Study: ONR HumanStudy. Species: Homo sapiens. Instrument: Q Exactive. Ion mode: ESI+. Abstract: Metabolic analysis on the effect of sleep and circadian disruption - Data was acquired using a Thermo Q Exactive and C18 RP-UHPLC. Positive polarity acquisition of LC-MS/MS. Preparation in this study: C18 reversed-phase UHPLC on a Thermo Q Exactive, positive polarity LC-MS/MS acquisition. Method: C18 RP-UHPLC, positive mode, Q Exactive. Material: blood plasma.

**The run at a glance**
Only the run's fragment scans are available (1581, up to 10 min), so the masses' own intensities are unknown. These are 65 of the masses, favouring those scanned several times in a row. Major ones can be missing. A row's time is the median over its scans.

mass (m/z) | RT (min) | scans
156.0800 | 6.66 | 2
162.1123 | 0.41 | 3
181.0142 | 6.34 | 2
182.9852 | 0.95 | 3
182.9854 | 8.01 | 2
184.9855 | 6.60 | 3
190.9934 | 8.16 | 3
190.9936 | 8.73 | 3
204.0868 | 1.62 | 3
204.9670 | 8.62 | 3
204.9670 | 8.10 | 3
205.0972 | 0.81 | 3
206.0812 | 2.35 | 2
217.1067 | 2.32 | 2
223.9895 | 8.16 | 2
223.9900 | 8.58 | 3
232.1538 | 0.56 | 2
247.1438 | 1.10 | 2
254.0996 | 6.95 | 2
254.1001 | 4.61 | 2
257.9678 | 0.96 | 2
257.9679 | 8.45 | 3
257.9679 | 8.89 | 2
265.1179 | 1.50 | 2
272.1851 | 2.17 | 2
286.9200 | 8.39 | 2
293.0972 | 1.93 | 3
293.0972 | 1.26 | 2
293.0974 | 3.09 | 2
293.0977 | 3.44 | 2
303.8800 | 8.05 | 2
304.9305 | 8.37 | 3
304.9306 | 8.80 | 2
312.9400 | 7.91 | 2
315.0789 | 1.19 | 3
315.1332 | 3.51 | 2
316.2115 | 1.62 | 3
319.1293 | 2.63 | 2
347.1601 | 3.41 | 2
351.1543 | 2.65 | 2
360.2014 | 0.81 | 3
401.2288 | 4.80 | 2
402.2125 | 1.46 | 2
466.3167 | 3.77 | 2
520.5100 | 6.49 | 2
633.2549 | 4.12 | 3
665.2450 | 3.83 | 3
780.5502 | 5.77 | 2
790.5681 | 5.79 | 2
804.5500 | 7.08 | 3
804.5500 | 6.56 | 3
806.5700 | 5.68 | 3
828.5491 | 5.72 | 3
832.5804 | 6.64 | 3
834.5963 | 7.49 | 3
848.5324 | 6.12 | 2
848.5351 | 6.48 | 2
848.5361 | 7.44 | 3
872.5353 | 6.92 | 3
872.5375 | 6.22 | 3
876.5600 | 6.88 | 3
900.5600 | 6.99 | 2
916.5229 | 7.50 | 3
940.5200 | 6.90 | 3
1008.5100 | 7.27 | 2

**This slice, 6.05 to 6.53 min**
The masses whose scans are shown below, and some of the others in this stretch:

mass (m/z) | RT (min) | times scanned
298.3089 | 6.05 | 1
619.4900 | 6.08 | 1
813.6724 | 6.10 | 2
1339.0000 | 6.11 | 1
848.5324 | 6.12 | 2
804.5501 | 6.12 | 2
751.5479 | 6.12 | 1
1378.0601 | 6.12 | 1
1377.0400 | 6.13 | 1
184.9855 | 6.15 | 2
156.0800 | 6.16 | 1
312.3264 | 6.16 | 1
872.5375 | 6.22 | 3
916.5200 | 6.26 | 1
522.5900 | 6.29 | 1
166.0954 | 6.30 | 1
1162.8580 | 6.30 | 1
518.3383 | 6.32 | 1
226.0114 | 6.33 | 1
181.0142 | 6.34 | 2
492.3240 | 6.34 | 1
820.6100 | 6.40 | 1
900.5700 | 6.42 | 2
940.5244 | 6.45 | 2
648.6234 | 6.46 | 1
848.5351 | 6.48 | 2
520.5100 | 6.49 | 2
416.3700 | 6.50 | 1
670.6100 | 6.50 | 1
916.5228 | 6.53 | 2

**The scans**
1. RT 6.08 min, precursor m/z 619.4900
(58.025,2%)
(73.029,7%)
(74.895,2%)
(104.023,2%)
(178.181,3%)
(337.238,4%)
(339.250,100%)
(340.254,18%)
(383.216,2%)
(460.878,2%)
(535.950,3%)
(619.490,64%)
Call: Tentative composition C36H68NaO6+. Confidence 0.61.
Peak assignments:
73.029 C3H5O2+
339.250 C18H36NaO4+
619.490 C36H68NaO6+ precursor

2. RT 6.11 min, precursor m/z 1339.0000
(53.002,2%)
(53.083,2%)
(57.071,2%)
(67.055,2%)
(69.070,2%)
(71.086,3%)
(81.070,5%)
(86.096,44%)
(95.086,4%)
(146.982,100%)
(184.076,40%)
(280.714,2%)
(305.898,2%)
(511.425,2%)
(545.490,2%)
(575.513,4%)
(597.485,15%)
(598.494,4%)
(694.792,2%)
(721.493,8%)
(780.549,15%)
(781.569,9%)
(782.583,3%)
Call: By mass alone: 86.096 C5H12N+, 81.070 C6H9+.

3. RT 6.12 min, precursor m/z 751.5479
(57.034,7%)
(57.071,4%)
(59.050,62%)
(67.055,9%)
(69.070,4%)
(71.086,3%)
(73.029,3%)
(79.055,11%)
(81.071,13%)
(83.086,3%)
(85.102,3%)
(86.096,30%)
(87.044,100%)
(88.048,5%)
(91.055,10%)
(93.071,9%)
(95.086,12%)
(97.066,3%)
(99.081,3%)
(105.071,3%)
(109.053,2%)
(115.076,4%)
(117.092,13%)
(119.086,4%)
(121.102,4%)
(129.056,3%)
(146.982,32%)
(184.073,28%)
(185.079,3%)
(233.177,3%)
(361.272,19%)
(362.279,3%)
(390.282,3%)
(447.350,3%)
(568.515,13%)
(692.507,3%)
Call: By mass alone: 95.086 C7H11+, 93.071 C7H9+, 91.055 C7H7+, 87.044 C4H7O2+, 86.096 C5H12N+, 81.071 C6H9+, 79.055 C6H7+, 67.055 C5H7+, 59.050 C3H7O+, 57.034 C3H5O+.

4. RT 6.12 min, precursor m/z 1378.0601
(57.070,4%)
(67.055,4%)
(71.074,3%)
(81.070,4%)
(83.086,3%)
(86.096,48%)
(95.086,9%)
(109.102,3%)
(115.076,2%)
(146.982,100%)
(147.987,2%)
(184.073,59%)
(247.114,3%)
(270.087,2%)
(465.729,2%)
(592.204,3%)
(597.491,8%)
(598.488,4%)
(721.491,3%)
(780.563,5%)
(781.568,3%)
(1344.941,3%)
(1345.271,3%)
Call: By mass alone: 95.086 C7H11+, 86.096 C5H12N+.

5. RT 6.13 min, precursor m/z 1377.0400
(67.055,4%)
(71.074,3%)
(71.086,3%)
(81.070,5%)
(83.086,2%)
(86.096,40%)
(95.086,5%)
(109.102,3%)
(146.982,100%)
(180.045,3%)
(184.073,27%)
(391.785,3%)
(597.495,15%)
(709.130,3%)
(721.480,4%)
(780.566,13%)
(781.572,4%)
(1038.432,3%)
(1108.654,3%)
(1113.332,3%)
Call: By mass alone: 95.086 C7H11+, 86.096 C5H12N+.

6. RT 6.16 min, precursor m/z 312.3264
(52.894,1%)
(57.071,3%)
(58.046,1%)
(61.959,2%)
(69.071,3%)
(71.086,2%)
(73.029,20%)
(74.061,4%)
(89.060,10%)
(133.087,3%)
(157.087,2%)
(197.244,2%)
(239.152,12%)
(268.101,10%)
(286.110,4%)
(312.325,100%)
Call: Tentative composition C20H42NO+. This spectrum alone may not be enough to confirm it.

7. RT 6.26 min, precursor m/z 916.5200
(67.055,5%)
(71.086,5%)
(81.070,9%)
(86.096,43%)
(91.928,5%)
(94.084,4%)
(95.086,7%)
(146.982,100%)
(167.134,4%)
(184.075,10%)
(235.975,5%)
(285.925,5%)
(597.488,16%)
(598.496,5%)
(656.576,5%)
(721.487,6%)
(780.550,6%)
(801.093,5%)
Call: By mass alone: 95.086 C7H11+, 86.096 C5H12N+, 81.070 C6H9+, 67.055 C5H7+.

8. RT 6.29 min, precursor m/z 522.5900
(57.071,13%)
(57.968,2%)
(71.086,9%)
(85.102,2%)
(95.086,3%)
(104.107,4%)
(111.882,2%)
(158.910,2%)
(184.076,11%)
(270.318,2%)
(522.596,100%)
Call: By mass alone: 104.107 C5H14NO+, 95.086 C7H11+, 85.102 C6H13+, 71.086 C5H11+, 57.071 C4H9+.

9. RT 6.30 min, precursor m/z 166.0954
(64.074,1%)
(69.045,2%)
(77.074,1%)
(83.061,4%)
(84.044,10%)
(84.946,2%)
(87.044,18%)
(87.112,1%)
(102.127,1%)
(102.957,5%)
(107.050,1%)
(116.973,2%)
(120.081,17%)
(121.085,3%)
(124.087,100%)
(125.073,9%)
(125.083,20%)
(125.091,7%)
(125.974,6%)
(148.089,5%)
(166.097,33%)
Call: By mass alone: 87.044 C4H7O2+, 84.044 C4H6NO+.

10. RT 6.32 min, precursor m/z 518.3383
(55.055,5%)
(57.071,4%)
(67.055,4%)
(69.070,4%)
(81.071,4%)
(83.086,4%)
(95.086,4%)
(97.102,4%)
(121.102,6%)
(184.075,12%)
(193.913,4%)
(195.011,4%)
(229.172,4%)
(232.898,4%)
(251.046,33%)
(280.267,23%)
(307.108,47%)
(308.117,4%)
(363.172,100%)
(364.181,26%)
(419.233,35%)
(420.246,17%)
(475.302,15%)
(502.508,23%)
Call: Tentative composition C30H49NO4P+. Confidence 0.70.
Candidates for C30H45O4P [M+NH4]+, with the chance of each:
C=COP(=O)(Oc1ccc(C(C)(C)C)cc1C(C)(C)C)Oc1ccc(C(C)(C)C)cc1C(C)(C)C (in silico) (18%)
none of these (82%)
Peak assignments:
55.055 C4H7+
57.071 C4H9+
67.055 C5H7+
81.071 C6H9+
95.086 C7H11+
184.075 C12H10NO+
251.046 C12H12O4P+
307.108 C16H20O4P+
363.172 C20H28O4P+
364.181 C20H29O4P+•
419.233 C24H36O4P+ loss of C6H13N

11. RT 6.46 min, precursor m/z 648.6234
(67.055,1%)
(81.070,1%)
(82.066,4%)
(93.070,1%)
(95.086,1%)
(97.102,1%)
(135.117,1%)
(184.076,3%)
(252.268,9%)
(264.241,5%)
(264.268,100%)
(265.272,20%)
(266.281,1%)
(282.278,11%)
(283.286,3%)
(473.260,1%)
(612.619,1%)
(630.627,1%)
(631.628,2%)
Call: Tentatively the lipid Cer 42:2;O2 (C42H81NO3, [M+H]+). Confidence 0.61.
Peak assignments:
252.268 C17H34N+
264.268 C18H34N+
282.278 C18H36NO+

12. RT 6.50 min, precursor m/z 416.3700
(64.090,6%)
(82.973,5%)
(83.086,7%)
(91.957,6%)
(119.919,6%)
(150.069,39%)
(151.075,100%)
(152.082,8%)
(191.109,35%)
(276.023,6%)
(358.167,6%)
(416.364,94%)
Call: By mass alone: 152.082 C7H10N3O+, 83.086 C6H11+.

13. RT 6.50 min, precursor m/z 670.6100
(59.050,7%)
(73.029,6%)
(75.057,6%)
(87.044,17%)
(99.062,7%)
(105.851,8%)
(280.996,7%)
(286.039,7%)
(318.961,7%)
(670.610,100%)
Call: Composition C42H81NNaO3+; not identified further. Another ion of the same compound would help confirm this.

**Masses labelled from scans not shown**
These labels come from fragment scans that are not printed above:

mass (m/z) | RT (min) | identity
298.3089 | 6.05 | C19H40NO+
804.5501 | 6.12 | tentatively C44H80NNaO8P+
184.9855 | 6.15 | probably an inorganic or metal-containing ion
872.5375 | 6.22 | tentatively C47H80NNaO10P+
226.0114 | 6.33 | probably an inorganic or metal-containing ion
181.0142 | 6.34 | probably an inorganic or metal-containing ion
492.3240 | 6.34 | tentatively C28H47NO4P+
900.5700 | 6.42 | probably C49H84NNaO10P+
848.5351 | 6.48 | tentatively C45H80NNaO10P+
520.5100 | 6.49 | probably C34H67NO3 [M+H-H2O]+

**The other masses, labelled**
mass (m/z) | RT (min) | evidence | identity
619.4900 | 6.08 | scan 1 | tentatively C36H68NaO6+
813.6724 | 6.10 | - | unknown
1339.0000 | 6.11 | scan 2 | unknown
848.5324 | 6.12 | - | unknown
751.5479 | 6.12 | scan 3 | unknown
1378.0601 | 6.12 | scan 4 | unknown
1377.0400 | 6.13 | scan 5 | unknown
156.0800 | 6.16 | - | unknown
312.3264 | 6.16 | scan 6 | tentatively C20H42NO+
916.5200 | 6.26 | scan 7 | unknown
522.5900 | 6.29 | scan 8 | unknown
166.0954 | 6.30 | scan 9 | unknown
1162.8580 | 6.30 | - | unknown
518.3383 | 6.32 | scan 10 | tentatively C30H49NO4P+
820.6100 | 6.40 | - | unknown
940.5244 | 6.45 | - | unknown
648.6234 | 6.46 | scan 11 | tentatively Cer 42:2;O2, C42H81NO3 [M+H]+
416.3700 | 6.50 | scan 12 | unknown
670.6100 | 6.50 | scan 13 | probably C42H81NNaO3+
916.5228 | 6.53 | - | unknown